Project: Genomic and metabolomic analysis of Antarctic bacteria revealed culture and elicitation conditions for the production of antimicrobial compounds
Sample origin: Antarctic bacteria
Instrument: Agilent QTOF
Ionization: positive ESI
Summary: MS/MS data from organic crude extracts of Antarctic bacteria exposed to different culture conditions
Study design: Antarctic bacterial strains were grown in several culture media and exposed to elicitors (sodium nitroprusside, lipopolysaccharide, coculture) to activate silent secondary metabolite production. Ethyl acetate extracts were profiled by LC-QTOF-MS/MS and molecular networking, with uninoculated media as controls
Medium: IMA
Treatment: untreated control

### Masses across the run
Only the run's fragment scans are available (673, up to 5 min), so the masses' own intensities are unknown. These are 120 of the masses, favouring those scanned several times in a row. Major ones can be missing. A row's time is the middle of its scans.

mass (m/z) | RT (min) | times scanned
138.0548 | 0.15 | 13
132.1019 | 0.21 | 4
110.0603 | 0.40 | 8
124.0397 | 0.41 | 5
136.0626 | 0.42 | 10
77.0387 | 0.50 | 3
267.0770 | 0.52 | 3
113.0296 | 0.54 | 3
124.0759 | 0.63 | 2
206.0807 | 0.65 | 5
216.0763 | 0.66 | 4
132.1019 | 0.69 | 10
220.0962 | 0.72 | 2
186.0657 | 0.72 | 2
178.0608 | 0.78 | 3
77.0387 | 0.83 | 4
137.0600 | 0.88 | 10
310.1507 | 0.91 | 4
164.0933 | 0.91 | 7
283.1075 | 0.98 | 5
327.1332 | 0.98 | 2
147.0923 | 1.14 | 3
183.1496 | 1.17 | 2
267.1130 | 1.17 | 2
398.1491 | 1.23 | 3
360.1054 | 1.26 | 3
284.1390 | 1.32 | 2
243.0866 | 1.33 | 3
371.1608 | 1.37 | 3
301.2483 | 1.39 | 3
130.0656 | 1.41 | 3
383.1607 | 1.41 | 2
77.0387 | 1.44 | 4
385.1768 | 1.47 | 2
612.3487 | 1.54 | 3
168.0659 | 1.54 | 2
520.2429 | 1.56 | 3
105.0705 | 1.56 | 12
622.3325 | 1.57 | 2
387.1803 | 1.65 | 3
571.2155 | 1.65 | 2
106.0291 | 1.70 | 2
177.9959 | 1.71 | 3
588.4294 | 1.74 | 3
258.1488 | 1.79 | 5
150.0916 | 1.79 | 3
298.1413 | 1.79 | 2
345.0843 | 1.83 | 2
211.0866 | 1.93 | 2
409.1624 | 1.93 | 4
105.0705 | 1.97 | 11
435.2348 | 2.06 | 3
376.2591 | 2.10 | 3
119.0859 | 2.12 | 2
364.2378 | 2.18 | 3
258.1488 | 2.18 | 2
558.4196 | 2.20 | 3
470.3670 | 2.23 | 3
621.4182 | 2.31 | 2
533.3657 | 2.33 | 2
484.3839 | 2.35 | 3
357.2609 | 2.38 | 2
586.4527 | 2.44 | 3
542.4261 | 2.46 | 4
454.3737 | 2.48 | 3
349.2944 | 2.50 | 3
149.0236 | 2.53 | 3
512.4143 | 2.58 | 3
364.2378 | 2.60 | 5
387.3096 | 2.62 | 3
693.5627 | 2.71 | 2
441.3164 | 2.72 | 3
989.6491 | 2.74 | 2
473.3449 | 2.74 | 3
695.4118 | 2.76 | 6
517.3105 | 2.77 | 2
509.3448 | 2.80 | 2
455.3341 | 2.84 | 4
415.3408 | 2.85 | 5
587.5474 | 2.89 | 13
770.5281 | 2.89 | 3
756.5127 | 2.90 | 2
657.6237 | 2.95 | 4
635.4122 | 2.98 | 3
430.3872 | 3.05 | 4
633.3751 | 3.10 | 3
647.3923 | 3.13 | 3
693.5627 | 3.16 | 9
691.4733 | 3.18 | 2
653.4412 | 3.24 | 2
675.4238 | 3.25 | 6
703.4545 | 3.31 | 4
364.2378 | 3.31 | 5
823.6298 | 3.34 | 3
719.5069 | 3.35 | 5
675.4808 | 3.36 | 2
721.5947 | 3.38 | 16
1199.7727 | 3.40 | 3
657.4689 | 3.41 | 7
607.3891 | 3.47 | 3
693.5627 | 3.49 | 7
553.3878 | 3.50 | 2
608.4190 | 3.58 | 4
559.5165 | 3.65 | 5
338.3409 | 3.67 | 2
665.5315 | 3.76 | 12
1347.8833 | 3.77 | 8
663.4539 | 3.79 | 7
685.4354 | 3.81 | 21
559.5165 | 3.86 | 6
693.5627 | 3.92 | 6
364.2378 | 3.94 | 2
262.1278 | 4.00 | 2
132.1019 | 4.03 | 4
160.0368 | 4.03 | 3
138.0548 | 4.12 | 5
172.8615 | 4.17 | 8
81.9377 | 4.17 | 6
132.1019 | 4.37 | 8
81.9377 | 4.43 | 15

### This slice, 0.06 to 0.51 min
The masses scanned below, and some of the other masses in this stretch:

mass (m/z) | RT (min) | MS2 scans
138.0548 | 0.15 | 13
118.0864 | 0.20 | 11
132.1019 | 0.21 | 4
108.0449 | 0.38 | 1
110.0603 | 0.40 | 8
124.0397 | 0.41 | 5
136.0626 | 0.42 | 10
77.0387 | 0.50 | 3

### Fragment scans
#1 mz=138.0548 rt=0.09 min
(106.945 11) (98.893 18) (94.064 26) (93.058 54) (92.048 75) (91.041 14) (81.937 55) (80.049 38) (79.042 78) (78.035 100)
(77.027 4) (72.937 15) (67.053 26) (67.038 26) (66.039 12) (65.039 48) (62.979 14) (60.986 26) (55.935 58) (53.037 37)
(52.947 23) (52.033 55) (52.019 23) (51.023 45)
Composition C7H8NO2+; not identified further. (p = 1.00). Likely class: Pyridines and derivatives.
Peaks: m/z 94.064 C6H8N+ (loss of CO2); m/z 92.048 C6H6N+ (loss of CH2O2); m/z 80.049 C5H6N+ (loss of C2H2O2); m/z 78.035 C5H4N+ (loss of C2H4O2); m/z 67.053 C5H7+ (loss of C2HNO2); m/z 65.039 C5H5+ (loss of C2H3NO2); m/z 53.037 C4H5+ (loss of C3H3NO2); m/z 52.019 C3H2N+ (loss of C4H6O2); m/z 51.023 C4H3+ (loss of C3H5NO2)

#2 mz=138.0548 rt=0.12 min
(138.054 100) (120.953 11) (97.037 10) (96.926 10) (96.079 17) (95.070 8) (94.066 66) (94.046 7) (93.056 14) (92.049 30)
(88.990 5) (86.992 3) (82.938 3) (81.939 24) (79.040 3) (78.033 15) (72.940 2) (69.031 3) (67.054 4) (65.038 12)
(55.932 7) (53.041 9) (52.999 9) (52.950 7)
Composition C7H8NO2+; not identified further. (p = 1.00).
Peaks: m/z 138.054 C7H8NO2+ precursor; m/z 94.066 C6H8N+ (loss of CO2); m/z 92.049 C6H6N+ (loss of CH2O2); m/z 78.033 C5H4N+ (loss of C2H4O2); m/z 67.054 C5H7+ (loss of C2HNO2); m/z 65.038 C5H5+ (loss of C2H3NO2)

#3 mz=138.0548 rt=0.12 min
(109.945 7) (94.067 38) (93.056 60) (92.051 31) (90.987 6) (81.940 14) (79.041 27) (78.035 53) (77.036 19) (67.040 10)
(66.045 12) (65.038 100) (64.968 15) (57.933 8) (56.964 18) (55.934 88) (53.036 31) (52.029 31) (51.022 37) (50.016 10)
Composition C7H8NO2+; not identified further. (p = 1.00). Likely class: Pyridines and derivatives.
Peaks: m/z 78.035 C5H4N+ (loss of C2H4O2); m/z 65.038 C5H5+ (loss of C2H3NO2); m/z 51.022 C4H3+ (loss of C3H5NO2)

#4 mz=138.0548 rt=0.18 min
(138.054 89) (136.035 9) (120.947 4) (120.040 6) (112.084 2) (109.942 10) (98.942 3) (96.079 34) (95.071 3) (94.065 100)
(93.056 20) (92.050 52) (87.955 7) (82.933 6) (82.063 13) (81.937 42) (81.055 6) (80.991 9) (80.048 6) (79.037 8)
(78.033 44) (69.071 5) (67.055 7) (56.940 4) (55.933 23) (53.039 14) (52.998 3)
Composition C7H8NO2+; not identified further. (p = 1.00). Likely class: Pyridines and derivatives.
Peaks: m/z 138.054 C7H8NO2+ precursor; m/z 94.065 C6H8N+ (loss of CO2); m/z 92.050 C6H6N+ (loss of CH2O2); m/z 82.063 C5H8N+ (loss of C2O2); m/z 80.048 C5H6N+ (loss of C2H2O2); m/z 78.033 C5H4N+ (loss of C2H4O2); m/z 67.055 C5H7+ (loss of C2HNO2); m/z 53.039 C4H5+ (loss of C3H3NO2)

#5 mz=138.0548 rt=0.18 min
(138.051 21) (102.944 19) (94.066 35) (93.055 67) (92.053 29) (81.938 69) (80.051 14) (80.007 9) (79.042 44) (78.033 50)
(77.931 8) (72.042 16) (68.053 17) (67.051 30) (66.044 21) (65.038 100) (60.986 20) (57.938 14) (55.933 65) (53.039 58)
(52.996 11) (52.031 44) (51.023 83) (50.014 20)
Composition C7H8NO2+; not identified further. (p = 1.00). Likely class: Pyridines and derivatives.
Peaks: m/z 94.066 C6H8N+ (loss of CO2); m/z 78.033 C5H4N+ (loss of C2H4O2); m/z 65.038 C5H5+ (loss of C2H3NO2); m/z 53.039 C4H5+ (loss of C3H3NO2); m/z 51.023 C4H3+ (loss of C3H5NO2)

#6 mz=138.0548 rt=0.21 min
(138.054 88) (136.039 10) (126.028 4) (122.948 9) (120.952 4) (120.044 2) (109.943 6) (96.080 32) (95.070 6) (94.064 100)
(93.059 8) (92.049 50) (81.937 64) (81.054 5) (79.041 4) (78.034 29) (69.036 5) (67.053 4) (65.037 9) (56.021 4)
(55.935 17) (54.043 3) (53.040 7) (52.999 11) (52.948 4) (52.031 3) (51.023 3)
Composition C7H8NO2+; not identified further. (p = 1.00). Likely class: Pyridines and derivatives.
Peaks: m/z 138.054 C7H8NO2+ precursor; m/z 94.064 C6H8N+ (loss of CO2); m/z 92.049 C6H6N+ (loss of CH2O2); m/z 78.034 C5H4N+ (loss of C2H4O2); m/z 67.053 C5H7+ (loss of C2HNO2); m/z 65.037 C5H5+ (loss of C2H3NO2); m/z 53.040 C4H5+ (loss of C3H3NO2)

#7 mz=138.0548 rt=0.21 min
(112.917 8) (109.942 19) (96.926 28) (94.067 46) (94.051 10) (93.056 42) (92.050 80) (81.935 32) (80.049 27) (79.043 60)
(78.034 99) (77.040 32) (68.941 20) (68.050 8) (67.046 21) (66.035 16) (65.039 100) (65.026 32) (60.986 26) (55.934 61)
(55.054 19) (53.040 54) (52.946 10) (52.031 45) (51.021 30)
Composition C7H8NO2+; not identified further. (p = 1.00). Likely class: Pyridines and derivatives.
Peaks: m/z 92.050 C6H6N+ (loss of CH2O2); m/z 78.034 C5H4N+ (loss of C2H4O2); m/z 77.040 C6H5+ (loss of CH3NO2); m/z 66.035 C4H4N+ (loss of C3H4O2); m/z 65.039 C5H5+ (loss of C2H3NO2); m/z 55.054 C4H7+ (loss of C3HNO2); m/z 53.040 C4H5+ (loss of C3H3NO2); m/z 51.021 C4H3+ (loss of C3H5NO2)

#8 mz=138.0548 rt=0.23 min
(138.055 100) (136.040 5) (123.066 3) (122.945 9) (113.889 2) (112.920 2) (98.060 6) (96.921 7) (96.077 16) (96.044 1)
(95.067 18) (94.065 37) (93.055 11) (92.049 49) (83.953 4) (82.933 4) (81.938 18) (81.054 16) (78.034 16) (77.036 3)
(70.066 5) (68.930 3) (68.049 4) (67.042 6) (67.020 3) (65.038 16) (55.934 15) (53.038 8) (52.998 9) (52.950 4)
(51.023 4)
Composition C7H8NO2+; not identified further. (p = 1.00). Likely class: Pyridines and derivatives.
Peaks: m/z 138.055 C7H8NO2+ precursor; m/z 94.065 C6H8N+ (loss of CO2); m/z 92.049 C6H6N+ (loss of CH2O2); m/z 78.034 C5H4N+ (loss of C2H4O2); m/z 68.049 C4H6N+ (loss of C3H2O2); m/z 65.038 C5H5+ (loss of C2H3NO2); m/z 53.038 C4H5+ (loss of C3H3NO2); m/z 51.023 C4H3+ (loss of C3H5NO2)

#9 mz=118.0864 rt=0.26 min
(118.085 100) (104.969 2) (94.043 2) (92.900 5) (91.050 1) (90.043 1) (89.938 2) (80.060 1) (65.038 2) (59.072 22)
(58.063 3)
Composition C5H12NO2+; not identified further. (p = 1.00). Likely class: Carboxylic acids and derivatives.
Peaks: m/z 118.085 C5H12NO2+ precursor; m/z 65.038 C5H5+ (loss of 2 H2O + NH3)

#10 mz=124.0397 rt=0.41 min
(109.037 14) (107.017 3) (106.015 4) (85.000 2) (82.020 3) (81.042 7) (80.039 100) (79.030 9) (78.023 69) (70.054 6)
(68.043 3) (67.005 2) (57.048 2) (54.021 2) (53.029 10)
Composition C6H6NO2+; not identified further. This scan alone may not settle the call. Some main peaks are unassigned, so the spectrum may be mixed.

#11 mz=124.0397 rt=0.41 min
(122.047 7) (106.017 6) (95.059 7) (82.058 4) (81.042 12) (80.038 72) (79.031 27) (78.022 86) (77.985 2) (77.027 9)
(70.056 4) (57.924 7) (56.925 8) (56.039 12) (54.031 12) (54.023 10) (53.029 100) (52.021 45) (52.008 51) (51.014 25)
Composition C6H6NO2+; not identified further. This scan alone may not settle the call. Some main peaks are unassigned, so the spectrum may be mixed.

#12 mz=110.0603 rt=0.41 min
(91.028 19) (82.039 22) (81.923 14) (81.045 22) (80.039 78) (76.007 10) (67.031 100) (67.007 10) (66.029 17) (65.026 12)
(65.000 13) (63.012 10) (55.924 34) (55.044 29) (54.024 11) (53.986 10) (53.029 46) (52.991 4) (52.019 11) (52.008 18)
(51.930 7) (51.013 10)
Best ion formula, uncertain: C6H8NO+. Some main peaks are unassigned, so the spectrum may be mixed.

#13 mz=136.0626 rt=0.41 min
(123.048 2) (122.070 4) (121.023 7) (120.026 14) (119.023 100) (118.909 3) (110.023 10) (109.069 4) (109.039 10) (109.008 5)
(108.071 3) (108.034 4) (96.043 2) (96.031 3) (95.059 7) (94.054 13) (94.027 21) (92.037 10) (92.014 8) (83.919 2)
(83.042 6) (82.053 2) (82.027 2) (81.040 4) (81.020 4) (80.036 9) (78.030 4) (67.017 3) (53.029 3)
Best ion formula, uncertain: C5H6N5+. This scan alone may not settle the call.

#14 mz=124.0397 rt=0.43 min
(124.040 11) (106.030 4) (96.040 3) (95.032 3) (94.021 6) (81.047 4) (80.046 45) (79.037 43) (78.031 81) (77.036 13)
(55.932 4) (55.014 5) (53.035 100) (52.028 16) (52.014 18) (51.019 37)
Composition C6H6NO2+; not identified further. This scan alone may not settle the call. Some main peaks are unassigned, so the spectrum may be mixed.

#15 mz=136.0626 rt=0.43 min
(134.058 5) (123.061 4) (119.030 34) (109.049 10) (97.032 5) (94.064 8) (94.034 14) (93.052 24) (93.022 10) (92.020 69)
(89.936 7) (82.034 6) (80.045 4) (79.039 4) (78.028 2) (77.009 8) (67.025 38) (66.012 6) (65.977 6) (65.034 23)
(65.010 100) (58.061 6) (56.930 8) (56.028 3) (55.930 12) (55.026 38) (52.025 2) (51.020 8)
Composition C5H6N5+; not identified further. This scan alone may not settle the call. Some main peaks are unassigned, so the spectrum may be mixed.

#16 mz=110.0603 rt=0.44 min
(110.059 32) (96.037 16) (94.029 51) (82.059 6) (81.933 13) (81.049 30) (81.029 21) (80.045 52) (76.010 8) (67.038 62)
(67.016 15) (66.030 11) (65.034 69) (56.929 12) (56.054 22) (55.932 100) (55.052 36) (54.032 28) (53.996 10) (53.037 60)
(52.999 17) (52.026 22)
Composition C6H8NO+; not identified further. This scan alone may not settle the call. Some main peaks are unassigned, so the spectrum may be mixed.

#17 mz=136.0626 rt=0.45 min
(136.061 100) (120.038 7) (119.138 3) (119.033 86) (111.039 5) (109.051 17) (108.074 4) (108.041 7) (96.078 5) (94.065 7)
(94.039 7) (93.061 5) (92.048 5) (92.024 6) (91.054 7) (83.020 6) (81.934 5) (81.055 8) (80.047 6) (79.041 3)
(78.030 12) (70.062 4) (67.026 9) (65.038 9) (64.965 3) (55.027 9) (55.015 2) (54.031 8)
Composition C5H6N5+; not identified further. This scan alone may not settle the call.

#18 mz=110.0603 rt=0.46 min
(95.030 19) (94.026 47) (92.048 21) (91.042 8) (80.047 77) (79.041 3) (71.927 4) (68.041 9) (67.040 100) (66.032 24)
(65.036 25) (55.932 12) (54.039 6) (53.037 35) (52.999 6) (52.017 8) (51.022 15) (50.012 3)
C6H8NO+; most likely C6H7NO as [M+H]+. No structure assigned. (p = 0.93). Likely class: Pyridines and derivatives. This scan alone may not settle the call.
Peaks: m/z 92.048 C6H6N+ (loss of H2O); m/z 66.032 C4H4N+ (loss of C2H4O); m/z 53.037 C4H5+ (loss of C2H3NO); m/z 52.017 C3H2N+ (loss of C3H6O); m/z 51.022 C4H3+ (loss of C2H5NO)
Ranked candidates for C6H7NO [M+H]+: 6-Methyl-3-hydroxypyridine, Cc1ccc(O)cn1 0.16; 3-Hydroxy-2-methylpyridine, Cc1ncccc1O 0.03; something else 0.81

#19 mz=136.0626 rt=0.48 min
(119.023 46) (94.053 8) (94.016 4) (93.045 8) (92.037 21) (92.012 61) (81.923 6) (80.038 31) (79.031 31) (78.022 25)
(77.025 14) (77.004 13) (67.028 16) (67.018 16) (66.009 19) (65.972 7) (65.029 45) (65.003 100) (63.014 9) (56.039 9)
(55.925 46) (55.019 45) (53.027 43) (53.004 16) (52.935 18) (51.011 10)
Best ion formula, uncertain: C5H6N5+. This scan alone may not settle the call. Some main peaks are unassigned, so the spectrum may be mixed.

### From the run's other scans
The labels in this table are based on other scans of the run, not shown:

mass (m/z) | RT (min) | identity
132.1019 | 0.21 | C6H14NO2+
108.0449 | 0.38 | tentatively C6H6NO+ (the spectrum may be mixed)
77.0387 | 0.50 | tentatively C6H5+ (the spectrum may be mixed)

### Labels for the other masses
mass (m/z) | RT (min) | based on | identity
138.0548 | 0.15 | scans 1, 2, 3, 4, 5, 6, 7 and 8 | C7H8NO2+
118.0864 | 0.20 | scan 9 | C5H12NO2+
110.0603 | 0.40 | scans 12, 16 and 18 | probably C6H7NO [M+H]+
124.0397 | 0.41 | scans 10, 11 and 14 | probably C6H6NO2+ (the spectrum may be mixed)
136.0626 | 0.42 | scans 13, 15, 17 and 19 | tentatively C5H6N5+